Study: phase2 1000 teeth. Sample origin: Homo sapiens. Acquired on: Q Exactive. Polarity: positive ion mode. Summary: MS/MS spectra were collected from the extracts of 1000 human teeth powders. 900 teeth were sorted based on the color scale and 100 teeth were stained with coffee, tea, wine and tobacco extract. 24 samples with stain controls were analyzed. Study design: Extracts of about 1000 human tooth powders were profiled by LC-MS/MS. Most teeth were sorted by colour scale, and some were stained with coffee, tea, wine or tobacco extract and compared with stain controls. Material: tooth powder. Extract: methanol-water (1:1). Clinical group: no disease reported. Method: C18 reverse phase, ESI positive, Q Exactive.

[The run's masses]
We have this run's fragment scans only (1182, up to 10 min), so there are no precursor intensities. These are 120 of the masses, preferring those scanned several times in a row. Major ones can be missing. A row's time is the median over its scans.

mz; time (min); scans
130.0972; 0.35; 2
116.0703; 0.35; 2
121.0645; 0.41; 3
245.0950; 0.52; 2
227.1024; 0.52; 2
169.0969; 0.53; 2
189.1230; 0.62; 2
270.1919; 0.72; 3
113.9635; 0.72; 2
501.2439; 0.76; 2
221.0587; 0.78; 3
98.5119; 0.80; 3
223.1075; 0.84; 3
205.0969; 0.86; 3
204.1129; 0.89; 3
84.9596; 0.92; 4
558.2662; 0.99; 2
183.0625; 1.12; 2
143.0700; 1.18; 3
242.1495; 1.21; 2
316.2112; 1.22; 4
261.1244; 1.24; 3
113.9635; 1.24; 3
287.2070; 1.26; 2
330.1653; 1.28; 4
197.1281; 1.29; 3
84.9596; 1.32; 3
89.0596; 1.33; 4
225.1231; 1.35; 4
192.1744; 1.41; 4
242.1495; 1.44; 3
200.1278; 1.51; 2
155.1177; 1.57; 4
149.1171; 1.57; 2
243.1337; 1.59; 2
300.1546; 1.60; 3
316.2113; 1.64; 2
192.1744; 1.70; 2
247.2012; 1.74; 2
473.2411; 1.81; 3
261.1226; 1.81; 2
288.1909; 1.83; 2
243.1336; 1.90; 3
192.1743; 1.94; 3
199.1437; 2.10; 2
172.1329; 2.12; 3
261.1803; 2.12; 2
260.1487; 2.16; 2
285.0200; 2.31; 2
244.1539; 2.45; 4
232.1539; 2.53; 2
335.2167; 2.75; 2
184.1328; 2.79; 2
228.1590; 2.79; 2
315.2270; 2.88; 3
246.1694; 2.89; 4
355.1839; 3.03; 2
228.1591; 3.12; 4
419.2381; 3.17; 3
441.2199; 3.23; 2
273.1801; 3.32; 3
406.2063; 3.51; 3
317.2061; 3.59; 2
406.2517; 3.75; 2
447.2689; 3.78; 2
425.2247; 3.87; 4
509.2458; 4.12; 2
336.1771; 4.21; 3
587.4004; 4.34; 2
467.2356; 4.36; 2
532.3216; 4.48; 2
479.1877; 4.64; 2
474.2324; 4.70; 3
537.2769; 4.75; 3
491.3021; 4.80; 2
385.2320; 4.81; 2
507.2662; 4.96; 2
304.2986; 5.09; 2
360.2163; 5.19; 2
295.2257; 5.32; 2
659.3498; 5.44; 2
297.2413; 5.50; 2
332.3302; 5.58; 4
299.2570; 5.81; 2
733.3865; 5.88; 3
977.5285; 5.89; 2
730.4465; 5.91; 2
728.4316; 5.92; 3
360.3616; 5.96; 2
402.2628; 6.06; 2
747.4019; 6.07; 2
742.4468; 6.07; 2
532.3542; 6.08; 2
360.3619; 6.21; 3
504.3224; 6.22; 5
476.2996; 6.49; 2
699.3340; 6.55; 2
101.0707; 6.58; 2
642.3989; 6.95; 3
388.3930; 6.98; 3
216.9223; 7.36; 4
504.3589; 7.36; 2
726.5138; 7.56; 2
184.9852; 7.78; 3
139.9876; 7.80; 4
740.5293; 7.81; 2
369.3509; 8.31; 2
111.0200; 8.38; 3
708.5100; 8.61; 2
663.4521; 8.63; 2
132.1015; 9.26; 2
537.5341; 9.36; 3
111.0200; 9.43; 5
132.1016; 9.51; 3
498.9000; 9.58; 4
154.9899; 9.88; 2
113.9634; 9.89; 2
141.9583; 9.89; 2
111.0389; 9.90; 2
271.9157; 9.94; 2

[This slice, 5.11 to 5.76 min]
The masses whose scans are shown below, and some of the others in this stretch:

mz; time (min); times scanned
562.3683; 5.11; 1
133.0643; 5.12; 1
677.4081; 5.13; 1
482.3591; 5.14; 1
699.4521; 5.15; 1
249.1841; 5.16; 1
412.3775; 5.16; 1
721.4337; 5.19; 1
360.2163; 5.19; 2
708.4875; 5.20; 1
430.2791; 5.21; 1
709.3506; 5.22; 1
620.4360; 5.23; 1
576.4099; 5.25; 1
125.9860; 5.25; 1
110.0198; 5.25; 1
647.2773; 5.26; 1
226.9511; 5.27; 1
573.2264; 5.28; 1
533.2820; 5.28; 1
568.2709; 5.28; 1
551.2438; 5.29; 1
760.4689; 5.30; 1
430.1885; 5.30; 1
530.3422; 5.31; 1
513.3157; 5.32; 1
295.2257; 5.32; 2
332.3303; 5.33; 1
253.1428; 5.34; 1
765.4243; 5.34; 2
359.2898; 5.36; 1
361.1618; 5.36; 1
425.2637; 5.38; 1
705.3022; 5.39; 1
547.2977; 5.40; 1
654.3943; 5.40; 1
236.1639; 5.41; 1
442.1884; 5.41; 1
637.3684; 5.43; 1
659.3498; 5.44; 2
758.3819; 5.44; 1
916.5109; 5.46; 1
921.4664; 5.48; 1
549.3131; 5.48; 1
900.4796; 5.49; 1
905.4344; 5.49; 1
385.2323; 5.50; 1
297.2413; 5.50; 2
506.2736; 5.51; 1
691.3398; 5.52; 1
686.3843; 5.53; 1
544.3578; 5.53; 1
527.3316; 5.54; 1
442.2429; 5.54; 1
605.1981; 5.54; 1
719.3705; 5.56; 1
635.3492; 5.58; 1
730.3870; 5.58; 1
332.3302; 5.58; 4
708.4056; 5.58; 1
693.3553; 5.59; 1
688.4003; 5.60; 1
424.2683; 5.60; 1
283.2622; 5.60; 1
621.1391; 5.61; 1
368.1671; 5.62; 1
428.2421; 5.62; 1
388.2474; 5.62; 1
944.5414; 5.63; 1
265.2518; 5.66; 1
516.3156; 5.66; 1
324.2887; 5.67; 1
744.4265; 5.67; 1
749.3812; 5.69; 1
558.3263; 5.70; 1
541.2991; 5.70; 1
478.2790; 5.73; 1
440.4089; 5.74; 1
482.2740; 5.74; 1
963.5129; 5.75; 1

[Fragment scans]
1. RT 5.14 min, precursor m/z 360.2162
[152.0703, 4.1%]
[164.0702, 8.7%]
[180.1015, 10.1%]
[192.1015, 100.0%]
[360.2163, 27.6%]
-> Ion formula C21H30NO4+; adduct and structure open. Confidence 1.00.
Assigned peaks:
- 152.0703 C8H10NO2+
- 164.0702 C9H10NO2+
- 180.1015 C10H14NO2+
- 192.1015 C11H14NO2+
- 360.2163 C21H30NO4+ precursor

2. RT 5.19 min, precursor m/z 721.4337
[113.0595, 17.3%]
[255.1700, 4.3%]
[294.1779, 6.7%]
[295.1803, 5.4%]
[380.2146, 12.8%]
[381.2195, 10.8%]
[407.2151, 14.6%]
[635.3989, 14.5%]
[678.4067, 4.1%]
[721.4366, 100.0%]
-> Small ions: 113.0595 C6H9O2+. Formula: undetermined. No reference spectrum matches.

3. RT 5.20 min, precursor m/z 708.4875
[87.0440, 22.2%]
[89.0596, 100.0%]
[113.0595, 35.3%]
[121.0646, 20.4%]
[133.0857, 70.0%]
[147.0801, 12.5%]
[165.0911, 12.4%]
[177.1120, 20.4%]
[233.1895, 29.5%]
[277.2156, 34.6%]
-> Tentatively Octoxynol-11, CC(C)(C)CC(C)(C)c1ccc(OCCOCCOCCOCCOCCOCCOCCOCCOCCOCCOCCO)cc1 (C36H66O12, [M+NH4]+). Confidence 0.58.
Assigned peaks:
- 87.0440 C4H7O2+
- 89.0596 C4H9O2+
- 113.0595 C6H9O2+
- 121.0646 C8H9O+
- 133.0857 C6H13O3+
- 147.0801 C10H11O+
- 165.0911 C10H13O2+
- 177.1120 C8H17O4+
- 233.1895 C16H25O+
- 277.2156 C18H29O2+
Chance of each structure for C36H66O12 [M+NH4]+:
- Octoxynol-11, CC(C)(C)CC(C)(C)c1ccc(OCCOCCOCCOCCOCCOCCOCCOCCOCCOCCOCCO)cc1, p=0.58
- CCCCCCCCc1ccc(OCCOCCOCCOCCOCCOCCOCCOCCOCCOCCOCCO)cc1, p=0.08
- not listed, p=0.34

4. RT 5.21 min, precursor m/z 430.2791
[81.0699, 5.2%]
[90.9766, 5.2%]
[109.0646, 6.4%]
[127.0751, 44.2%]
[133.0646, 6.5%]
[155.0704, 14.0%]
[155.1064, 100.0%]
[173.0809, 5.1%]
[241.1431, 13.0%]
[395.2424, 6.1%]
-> Tentative composition C22H40NO7+. Confidence 0.87.
Assigned peaks:
- 81.0699 C6H9+
- 109.0646 C7H9O+
- 127.0751 C7H11O2+
- 133.0646 C9H9O+
- 155.0704 C8H11O3+
- 155.1064 C9H15O2+
- 173.0809 C8H13O4+
- 241.1431 C13H21O4+
- 395.2424 C22H35O6+ (loss of H2O + NH3)

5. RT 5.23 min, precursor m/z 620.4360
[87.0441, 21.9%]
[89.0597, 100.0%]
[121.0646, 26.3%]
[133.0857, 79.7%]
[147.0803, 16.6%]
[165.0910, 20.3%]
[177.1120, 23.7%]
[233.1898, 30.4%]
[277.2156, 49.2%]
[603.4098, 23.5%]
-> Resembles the [M+NH4]+ spectrum of Nonoxynol-9 (CCCCCCCCCc1ccc(OCCOCCOCCOCCOCCOCCOCCOCCOCCO)cc1, m/z 634.4525); the precursor differs by -CH2. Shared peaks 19, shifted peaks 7. Formula C32H58O10, [M+NH4]+. Probably one CH2 fewer (demethylated form or lower homolog); the site is not known. The formula is firmer than the structure.
Assigned peaks:
- 87.0441 C4H7O2+
- 89.0597 C4H9O2+
- 121.0646 C8H9O+
- 133.0857 C6H13O3+
- 147.0803 C10H11O+
- 165.0910 C10H13O2+
- 177.1120 C8H17O4+
- 233.1898 C16H25O+
- 277.2156 C18H29O2+
- 603.4098 C32H59O10+ (loss of NH3)

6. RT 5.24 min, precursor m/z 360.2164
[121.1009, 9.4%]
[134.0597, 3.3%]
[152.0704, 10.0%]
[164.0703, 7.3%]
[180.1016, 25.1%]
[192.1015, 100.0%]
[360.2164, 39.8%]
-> Ion formula C21H30NO4+; adduct and structure open. Confidence 1.00.
Assigned peaks:
- 121.1009 C9H13+
- 152.0704 C8H10NO2+
- 164.0703 C9H10NO2+
- 180.1016 C10H14NO2+
- 192.1015 C11H14NO2+
- 360.2164 C21H30NO4+ precursor

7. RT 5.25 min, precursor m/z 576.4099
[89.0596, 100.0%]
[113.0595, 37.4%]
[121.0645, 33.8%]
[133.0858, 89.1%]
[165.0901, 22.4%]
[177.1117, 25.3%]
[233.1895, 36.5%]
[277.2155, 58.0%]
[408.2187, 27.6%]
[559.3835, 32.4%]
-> Tentatively Anapoe-X-114, CC(C)(C)CC(C)(C)c1ccc(OCCOCCOCCOCCOCCOCCOCCOCCO)cc1 (C30H54O9, [M+NH4]+). Confidence 0.50.
Assigned peaks:
- 89.0596 C4H9O2+
- 113.0595 C6H9O2+
- 121.0645 C8H9O+
- 133.0858 C6H13O3+
- 165.0901 C10H13O2+
- 177.1117 C8H17O4+
- 233.1895 C16H25O+
- 277.2155 C18H29O2+
- 559.3835 C30H55O9+ (loss of NH3)
Chance of each structure for C30H54O9 [M+NH4]+:
- Anapoe-X-114, CC(C)(C)CC(C)(C)c1ccc(OCCOCCOCCOCCOCCOCCOCCOCCO)cc1, p=0.50
- CCCCCCCCc1ccc(OCCOCCOCCOCCOCCOCCOCCOCCO)cc1, p=0.11
- not listed, p=0.39

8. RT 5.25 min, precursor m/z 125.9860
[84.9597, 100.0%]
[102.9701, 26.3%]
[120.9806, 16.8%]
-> Probably not a sample metabolite as such: calcium adduct ion, CaC3H4NO2+. Confidence 0.65.

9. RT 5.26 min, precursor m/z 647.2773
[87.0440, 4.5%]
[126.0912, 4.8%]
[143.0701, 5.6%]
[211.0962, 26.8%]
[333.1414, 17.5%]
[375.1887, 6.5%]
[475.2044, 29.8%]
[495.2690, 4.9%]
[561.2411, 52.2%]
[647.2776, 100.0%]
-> Tentative composition C30H44N2NaO12+. Confidence 0.63.
Assigned peaks:
- 87.0440 C4H7O2+
- 126.0912 C7H12NO+
- 143.0701 C7H11O3+
- 211.0962 C11H15O4+
- 333.1414 C15H22N2NaO5+
- 375.1887 C18H28N2NaO5+
- 475.2044 C22H32N2NaO8+
- 647.2776 C30H44N2NaO12+ precursor
Chance of each structure for C30H44N2O12 [M+Na]+:
- C=C(C)C(=O)OCC(COC(=O)C(=C)C)OC(=O)NCCCCCCNC(=O)OC(COC(=O)C(=C)C)COC(=O)C(=C)C, p=0.44
- not listed, p=0.56

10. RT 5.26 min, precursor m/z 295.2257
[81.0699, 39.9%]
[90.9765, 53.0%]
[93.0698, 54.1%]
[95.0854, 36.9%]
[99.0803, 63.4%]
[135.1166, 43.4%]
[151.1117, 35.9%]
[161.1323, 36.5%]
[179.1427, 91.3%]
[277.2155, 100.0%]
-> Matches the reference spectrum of FA 18:3;O: C18H30O3, ion [M+H]+. The places of the oxygens and of any double bond are not determined.
Assigned peaks:
- 81.0699 C6H9+
- 93.0698 C7H9+
- 95.0854 C7H11+
- 99.0803 C6H11O+
- 135.1166 C10H15+
- 151.1117 C10H15O+
- 161.1323 C12H17+
- 179.1427 C12H19O+
- 277.2155 C18H29O2+ (loss of H2O)

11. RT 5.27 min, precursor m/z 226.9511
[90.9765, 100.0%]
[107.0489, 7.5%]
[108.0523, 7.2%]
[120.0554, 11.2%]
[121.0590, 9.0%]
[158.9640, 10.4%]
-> Likely salt cluster ion. This scan alone may not settle the call. Confidence 0.95.

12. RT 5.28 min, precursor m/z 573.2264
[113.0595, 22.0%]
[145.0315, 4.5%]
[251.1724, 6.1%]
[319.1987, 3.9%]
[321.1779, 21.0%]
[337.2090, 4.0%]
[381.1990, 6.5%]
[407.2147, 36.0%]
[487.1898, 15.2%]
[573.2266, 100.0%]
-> Small ions: 113.0595 C6H9O2+. Formula: undetermined. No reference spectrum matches.

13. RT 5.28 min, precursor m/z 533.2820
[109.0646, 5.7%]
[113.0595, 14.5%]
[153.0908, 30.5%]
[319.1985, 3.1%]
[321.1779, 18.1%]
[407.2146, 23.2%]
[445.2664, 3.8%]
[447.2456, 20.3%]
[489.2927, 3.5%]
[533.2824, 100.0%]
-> Mass differences fit CO2 to 489.2927. Small ions: 113.0595 C6H9O2+, 109.0646 C7H9O+. Ranked ion formulas (unconfirmed): C26H42N2NaO8+ 0.19. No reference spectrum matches.

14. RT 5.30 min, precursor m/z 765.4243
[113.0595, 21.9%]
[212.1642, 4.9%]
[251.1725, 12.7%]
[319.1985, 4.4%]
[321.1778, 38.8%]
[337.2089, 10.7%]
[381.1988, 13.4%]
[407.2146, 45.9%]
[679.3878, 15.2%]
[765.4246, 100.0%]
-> Small ions: 113.0595 C6H9O2+. Formula: undetermined. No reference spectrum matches.

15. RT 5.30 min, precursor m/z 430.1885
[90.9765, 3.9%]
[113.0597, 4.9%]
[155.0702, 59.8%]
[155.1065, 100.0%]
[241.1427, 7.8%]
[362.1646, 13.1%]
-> Small ions: 155.1065 C9H15O2+, 155.0702 C8H11O3+. Ranked ion formulas (unconfirmed): C23H29ClN3O3+ 0.33. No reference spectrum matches.

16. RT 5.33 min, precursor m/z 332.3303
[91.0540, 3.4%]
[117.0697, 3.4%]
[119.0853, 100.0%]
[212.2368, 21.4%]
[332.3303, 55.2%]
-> Ion formula C23H42N+; adduct and structure open. Confidence 1.00. Class: Benzene and substituted derivatives.
Assigned peaks:
- 119.0853 C9H11+
- 212.2368 C14H30N+
- 332.3303 C23H42N+ precursor

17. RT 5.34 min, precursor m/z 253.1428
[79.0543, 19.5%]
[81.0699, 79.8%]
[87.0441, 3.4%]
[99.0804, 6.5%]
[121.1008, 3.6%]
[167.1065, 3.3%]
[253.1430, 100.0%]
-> Ion formula C14H21O4+; adduct and structure open. Confidence 1.00.
Assigned peaks:
- 79.0543 C6H7+
- 81.0699 C6H9+
- 87.0441 C4H7O2+
- 99.0804 C6H11O+
- 121.1008 C9H13+
- 167.1065 C10H15O2+ (loss of C4H6O2)
- 253.1430 C14H21O4+ precursor

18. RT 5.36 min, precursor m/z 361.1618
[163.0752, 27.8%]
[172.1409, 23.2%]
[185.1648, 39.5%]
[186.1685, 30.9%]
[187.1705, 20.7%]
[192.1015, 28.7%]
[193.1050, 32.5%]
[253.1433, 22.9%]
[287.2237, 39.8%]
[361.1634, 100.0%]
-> Tentative composition C18H26NaO6+. This ion alone may not settle the call. Some main peaks are unassigned, so the spectrum may be mixed.

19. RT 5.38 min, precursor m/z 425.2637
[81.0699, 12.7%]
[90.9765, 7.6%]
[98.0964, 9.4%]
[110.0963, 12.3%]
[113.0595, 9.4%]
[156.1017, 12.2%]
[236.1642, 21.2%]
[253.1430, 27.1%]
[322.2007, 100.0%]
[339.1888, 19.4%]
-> Tentative composition C22H37N2O6+. Confidence 0.87.
Assigned peaks:
- 81.0699 C6H9+
- 98.0964 C6H12N+
- 110.0963 C7H12N+
- 113.0595 C6H9O2+
- 156.1017 C8H14NO2+
- 236.1642 C14H22NO2+
- 253.1430 C14H21O4+
- 322.2007 C18H28NO4+
Chance of each structure for C22H36N2O6 [M+H]+:
- COC1C(OC(=O)NC(C(N)=O)C(C)C)CCC2(CO2)C1C1(C)OC1CC=C(C)C, p=0.46
- not listed, p=0.54

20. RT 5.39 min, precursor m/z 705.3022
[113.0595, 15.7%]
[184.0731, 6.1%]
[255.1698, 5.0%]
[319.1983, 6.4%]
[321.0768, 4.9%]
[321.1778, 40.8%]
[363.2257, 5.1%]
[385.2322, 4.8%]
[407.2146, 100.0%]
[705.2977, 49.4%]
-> Small ions: 113.0595 C6H9O2+. Ranked ion formulas (unconfirmed): C39H49N2O6S2+ 0.30. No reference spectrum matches.

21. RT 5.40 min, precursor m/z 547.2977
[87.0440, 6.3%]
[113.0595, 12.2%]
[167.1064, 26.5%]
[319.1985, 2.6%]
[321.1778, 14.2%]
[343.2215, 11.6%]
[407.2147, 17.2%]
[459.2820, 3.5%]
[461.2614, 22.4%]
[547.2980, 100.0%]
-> Tentative composition C27H44N2NaO8+. Confidence 0.51.
Assigned peaks:
- 87.0440 C4H7O2+
- 113.0595 C6H9O2+
- 167.1064 C10H15O2+
- 319.1985 C16H28N2NaO3+
- 321.1778 C15H26N2NaO4+
- 343.2215 C17H31N2O5+
- 407.2147 C19H32N2NaO6+
- 459.2820 C24H40N2NaO5+ (loss of C3H4O3)
- 461.2614 C23H38N2NaO6+ (loss of C4H6O2)
- 547.2980 C27H44N2NaO8+ precursor

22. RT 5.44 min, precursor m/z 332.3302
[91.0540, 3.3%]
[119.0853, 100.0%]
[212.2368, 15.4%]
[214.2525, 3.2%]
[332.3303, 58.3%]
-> Ion formula C23H42N+; adduct and structure open. Confidence 1.00.
Assigned peaks:
- 119.0853 C9H11+
- 212.2368 C14H30N+
- 332.3303 C23H42N+ precursor

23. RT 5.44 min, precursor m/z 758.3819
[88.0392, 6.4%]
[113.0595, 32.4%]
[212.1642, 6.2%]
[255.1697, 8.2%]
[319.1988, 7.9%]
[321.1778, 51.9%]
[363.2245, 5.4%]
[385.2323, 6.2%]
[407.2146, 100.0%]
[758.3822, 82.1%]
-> Small ions: 113.0595 C6H9O2+, 88.0392 C3H6NO2+. Formula: undetermined. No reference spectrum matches.

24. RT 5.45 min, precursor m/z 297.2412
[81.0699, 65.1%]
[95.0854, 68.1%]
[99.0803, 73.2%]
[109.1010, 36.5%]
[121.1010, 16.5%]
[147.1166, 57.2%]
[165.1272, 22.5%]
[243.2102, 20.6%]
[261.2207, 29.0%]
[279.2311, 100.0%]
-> Ion formula C18H33O3+; adduct and structure open. Confidence 1.00.
Assigned peaks:
- 81.0699 C6H9+
- 95.0854 C7H11+
- 99.0803 C6H11O+
- 109.1010 C8H13+
- 121.1010 C9H13+
- 147.1166 C11H15+
- 165.1272 C11H17O+
- 243.2102 C18H27+ (loss of 3 H2O)
- 261.2207 C18H29O+ (loss of 2 H2O)
- 279.2311 C18H31O2+ (loss of H2O)

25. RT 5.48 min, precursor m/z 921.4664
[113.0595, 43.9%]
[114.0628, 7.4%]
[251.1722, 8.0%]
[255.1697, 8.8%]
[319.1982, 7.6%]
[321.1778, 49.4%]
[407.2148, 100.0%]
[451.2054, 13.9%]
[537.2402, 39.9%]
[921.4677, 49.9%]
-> Small ions: 113.0595 C6H9O2+. Formula: undetermined. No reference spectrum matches.

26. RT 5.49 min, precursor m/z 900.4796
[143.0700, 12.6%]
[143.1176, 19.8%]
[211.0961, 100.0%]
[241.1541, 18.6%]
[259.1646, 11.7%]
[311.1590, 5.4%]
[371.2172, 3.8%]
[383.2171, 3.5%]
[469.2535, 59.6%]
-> Small ions: 143.1176 C7H15N2O+, 143.0700 C7H11O3+. Formula: undetermined. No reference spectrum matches.

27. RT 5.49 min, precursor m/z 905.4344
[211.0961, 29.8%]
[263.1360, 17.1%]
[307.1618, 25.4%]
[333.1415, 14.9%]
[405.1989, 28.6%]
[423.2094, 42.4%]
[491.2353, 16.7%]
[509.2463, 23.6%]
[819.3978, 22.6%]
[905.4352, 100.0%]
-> Formula: undetermined. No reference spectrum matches.

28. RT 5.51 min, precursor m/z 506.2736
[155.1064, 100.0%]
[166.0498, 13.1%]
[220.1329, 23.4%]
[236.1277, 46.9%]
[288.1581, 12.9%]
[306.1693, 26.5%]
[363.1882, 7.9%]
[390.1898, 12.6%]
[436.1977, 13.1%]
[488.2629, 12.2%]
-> Tentative composition C27H40NO8+. Confidence 0.87.
Assigned peaks:
- 155.1064 C9H15O2+
- 166.0498 C8H8NO3+
- 220.1329 C13H18NO2+
- 236.1277 C13H18NO3+
- 288.1581 C17H22NO3+
- 306.1693 C17H24NO4+
- 390.1898 C21H28NO6+
- 436.1977 C22H30NO8+ (loss of C5H10)
- 488.2629 C27H38NO7+ (loss of H2O)

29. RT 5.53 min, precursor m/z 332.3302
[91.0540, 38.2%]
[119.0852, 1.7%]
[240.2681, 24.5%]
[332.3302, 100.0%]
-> [M]+ of C23H42N: Benzyl-dimethyl-tetradecylammonium, CCCCCCCCCCCCCC[N+](C)(C)Cc1ccccc1, or an isomer much like it. Confidence 0.99.
Assigned peaks:
- 91.0540 C7H7+
- 119.0852 C9H11+
- 240.2681 C16H34N+ (loss of C7H8)
- 332.3302 C23H42N+ precursor

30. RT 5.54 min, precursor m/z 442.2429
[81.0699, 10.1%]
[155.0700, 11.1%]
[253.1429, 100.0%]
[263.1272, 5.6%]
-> C22H36NO8+; most likely C22H32O8 as [M+NH4]+. No structure assigned. Confidence 0.97.
Assigned peaks:
- 81.0699 C6H9+
- 155.0700 C8H11O3+
- 253.1429 C14H21O4+
- 263.1272 C15H19O4+

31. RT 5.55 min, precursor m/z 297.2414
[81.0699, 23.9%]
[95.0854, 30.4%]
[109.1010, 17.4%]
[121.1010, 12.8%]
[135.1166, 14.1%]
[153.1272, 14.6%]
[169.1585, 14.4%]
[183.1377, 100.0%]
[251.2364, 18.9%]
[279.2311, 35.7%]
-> Ion formula C18H33O3+; adduct and structure open. Confidence 1.00.
Assigned peaks:
- 81.0699 C6H9+
- 95.0854 C7H11+
- 109.1010 C8H13+
- 121.1010 C9H13+
- 135.1166 C10H15+
- 153.1272 C10H17O+
- 169.1585 C11H21O+
- 183.1377 C11H19O2+
- 251.2364 C17H31O+ (loss of CH2O2)
- 279.2311 C18H31O2+ (loss of H2O)

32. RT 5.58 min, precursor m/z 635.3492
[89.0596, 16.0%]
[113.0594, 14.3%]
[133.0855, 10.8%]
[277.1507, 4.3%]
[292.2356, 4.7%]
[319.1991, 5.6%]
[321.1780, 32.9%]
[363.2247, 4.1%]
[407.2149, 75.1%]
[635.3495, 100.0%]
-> Small ions: 133.0855 C6H13O3+, 113.0594 C6H9O2+, 89.0596 C4H9O2+. Often a marker: 89.0596 (polyethylene glycol unit); isomers are possible. Formula: undetermined. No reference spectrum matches.

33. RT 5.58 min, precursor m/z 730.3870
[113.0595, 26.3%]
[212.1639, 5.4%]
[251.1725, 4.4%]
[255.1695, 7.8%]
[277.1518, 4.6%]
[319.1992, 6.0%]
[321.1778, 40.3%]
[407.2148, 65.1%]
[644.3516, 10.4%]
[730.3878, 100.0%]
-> Small ions: 113.0595 C6H9O2+. Formula: undetermined. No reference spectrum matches.

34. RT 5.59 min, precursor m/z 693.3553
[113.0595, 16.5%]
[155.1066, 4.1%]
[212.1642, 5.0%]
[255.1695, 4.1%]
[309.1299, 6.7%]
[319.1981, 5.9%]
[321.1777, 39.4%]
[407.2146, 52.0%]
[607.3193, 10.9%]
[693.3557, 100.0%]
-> Small ions: 155.1066 C9H15O2+, 113.0595 C6H9O2+. Formula: undetermined. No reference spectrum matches.

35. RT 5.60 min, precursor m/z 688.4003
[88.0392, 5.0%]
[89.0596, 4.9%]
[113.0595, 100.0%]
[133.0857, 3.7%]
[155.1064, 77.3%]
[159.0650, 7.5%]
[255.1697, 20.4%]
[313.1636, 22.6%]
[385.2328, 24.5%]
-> Small ions: 159.0650 C7H11O4+, 155.1064 C9H15O2+, 113.0595 C6H9O2+, 88.0392 C3H6NO2+. Ranked ion formulas (unconfirmed): C33H58N3O12+ 0.11. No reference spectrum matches.

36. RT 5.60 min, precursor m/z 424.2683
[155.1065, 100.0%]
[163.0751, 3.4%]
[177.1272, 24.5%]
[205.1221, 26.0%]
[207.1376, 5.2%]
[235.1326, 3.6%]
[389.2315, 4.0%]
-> Ion formula C23H38NO6+; adduct and structure open. Confidence 0.98.
Assigned peaks:
- 155.1065 C9H15O2+
- 177.1272 C12H17O+
- 205.1221 C13H17O2+
- 207.1376 C13H19O2+

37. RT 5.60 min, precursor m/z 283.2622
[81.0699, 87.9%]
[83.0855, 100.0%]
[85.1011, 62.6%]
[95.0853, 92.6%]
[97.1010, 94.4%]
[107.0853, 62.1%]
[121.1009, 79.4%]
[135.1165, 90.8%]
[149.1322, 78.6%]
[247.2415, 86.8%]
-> Ion formula C18H35O2+; adduct and structure open. Confidence 1.00.
Assigned peaks:
- 81.0699 C6H9+
- 83.0855 C6H11+
- 85.1011 C6H13+
- 95.0853 C7H11+
- 97.1010 C7H13+
- 107.0853 C8H11+
- 121.1009 C9H13+
- 135.1165 C10H15+
- 149.1322 C11H17+
- 247.2415 C18H31+ (loss of 2 H2O)

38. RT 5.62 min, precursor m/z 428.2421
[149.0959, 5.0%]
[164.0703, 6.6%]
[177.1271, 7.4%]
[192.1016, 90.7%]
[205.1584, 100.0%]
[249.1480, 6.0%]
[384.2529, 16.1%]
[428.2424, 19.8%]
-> Ion formula C25H34NO5+; adduct and structure open. Confidence 0.98.
Assigned peaks:
- 149.0959 C10H13O+
- 164.0703 C9H10NO2+
- 177.1271 C12H17O+
- 192.1016 C11H14NO2+
- 205.1584 C14H21O+
- 249.1480 C15H21O3+
- 384.2529 C24H34NO3+ (loss of CO2)
- 428.2424 C25H34NO5+ precursor

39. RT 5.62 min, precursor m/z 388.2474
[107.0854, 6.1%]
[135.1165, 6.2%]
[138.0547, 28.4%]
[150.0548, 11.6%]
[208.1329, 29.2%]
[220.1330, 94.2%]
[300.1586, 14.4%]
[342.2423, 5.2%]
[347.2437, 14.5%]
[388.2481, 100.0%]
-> Ion formula C23H34NO4+; adduct and structure open. Confidence 0.99.
Assigned peaks:
- 107.0854 C8H11+
- 135.1165 C10H15+
- 138.0547 C7H8NO2+
- 150.0548 C8H8NO2+
- 208.1329 C12H18NO2+
- 220.1330 C13H18NO2+
- 300.1586 C18H22NO3+ (loss of C5H12O)
- 342.2423 C22H32NO2+ (loss of CH2O2)
- 347.2437 C21H33NO3+•
- 388.2481 C23H34NO4+ precursor

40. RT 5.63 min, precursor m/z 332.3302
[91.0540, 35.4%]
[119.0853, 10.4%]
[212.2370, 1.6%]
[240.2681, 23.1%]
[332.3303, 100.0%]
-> [M]+ of C23H42N: Benzyl-dimethyl-tetradecylammonium, CCCCCCCCCCCCCC[N+](C)(C)Cc1ccccc1, or an isomer much like it. Confidence 0.98. Class: Benzene and substituted derivatives.
Assigned peaks:
- 91.0540 C7H7+
- 119.0853 C9H11+
- 212.2370 C14H30N+
- 240.2681 C16H34N+ (loss of C7H8)
- 332.3303 C23H42N+ precursor

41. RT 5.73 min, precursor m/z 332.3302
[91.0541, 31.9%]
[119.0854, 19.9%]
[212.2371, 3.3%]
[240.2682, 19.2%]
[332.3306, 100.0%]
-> Ion formula C23H42N+; adduct and structure open. Confidence 1.00. Class: Benzene and substituted derivatives.
Assigned peaks:
- 91.0541 C7H7+
- 119.0854 C9H11+
- 212.2371 C14H30N+
- 240.2682 C16H34N+ (loss of C7H8)
- 332.3306 C23H42N+ precursor

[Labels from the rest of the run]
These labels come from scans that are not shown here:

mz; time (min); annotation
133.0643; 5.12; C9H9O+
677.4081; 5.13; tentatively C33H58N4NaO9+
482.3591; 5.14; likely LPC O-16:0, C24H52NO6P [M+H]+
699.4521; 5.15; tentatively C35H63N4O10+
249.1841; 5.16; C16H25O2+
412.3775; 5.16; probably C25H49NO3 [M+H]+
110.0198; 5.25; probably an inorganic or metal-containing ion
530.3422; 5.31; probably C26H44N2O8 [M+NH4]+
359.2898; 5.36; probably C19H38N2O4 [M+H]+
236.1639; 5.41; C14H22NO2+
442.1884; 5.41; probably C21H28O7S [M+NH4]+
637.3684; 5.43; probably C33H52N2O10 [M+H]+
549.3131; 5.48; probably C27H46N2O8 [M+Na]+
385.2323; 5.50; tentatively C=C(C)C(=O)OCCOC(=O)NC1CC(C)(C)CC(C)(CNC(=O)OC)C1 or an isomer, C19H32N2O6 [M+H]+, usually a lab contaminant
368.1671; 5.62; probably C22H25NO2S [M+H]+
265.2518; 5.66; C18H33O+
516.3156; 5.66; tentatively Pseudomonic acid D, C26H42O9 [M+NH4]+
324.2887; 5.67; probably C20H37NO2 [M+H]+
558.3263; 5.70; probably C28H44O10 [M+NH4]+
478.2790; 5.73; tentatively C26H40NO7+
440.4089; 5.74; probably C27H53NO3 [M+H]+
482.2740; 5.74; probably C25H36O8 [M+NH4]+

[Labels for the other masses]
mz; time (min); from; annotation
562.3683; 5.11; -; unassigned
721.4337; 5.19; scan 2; unassigned
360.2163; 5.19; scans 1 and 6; C21H30NO4+
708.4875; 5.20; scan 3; tentatively Octoxynol-11, C36H66O12 [M+NH4]+, usually a lab contaminant
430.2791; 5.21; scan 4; tentatively C22H40NO7+
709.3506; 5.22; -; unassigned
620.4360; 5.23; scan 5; probably C32H58O10 [M+NH4]+
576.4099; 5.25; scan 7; tentatively Anapoe-X-114, C30H54O9 [M+NH4]+, usually a lab contaminant
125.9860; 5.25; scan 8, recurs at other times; probably a calcium adduct ion (perhaps background, or a peak's tail)
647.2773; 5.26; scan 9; tentatively C30H44N2NaO12+
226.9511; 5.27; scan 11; probably a salt cluster ion
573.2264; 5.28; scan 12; unassigned
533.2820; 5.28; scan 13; unassigned
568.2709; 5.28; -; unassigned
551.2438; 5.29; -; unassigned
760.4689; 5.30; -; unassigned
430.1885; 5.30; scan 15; unassigned
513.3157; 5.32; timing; probably [M+H]+ of the molecule that gives 530.3422 (C26H44N2O8)
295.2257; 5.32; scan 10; putatively FA 18:3;O, C18H30O3 [M+H]+
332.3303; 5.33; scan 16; C23H42N+
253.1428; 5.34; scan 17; C14H21O4+
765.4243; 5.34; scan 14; unassigned
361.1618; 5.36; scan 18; tentatively C18H26NaO6+ (the spectrum may be mixed)
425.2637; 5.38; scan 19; tentatively C22H37N2O6+
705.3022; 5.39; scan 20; unassigned
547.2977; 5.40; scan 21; tentatively C27H44N2NaO8+
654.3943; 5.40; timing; probably [M+NH4]+ of the molecule that gives 637.3684 (C33H52N2O10)
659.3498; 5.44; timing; probably [M+Na]+ of the molecule that gives 637.3684 (C33H52N2O10)
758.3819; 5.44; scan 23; unassigned
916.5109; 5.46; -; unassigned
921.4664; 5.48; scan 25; unassigned
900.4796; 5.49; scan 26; unassigned
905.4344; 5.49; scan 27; unassigned
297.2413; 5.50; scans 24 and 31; C18H33O3+
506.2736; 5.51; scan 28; tentatively C27H40NO8+
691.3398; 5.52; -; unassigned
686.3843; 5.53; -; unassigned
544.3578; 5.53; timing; probably [M+NH4]+ of the molecule that gives 549.3131 (C27H46N2O8)
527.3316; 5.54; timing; probably [M+H]+ of the molecule that gives 549.3131 (C27H46N2O8)
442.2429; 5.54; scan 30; probably C22H32O8 [M+NH4]+
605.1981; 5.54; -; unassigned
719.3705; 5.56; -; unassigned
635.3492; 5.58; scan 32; unassigned
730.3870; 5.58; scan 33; unassigned
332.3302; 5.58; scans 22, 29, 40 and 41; Benzyl-dimethyl-tetradecylammonium or an isomer, C23H42N [M]+, usually a lab contaminant
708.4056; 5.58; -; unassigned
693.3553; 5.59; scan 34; unassigned
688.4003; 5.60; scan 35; unassigned
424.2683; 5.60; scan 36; C23H38NO6+
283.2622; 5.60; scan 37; C18H35O2+
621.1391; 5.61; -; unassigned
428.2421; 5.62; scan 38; C25H34NO5+
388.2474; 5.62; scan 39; C23H34NO4+
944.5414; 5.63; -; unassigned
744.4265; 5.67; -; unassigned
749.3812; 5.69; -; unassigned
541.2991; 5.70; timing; probably [M+H]+ of the molecule that gives 558.3263 (C28H44O10)
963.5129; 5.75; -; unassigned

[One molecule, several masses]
- At 5.31 min, 2 masses probably come from one molecule, C26H44N2O8: 530.3422 [M+NH4]+ and 513.3157 [M+H]+.
- At 5.43 min, 3 masses probably come from one molecule, C33H52N2O10: 637.3684 [M+H]+, 659.3498 [M+Na]+ and 654.3943 [M+NH4]+.
- At 5.48 min, 3 masses probably come from one molecule, C27H46N2O8: 549.3131 [M+Na]+, 527.3316 [M+H]+ and 544.3578 [M+NH4]+.
- At 5.70 min, 2 masses probably come from one molecule, C28H44O10: 558.3263 [M+NH4]+ and 541.2991 [M+H]+.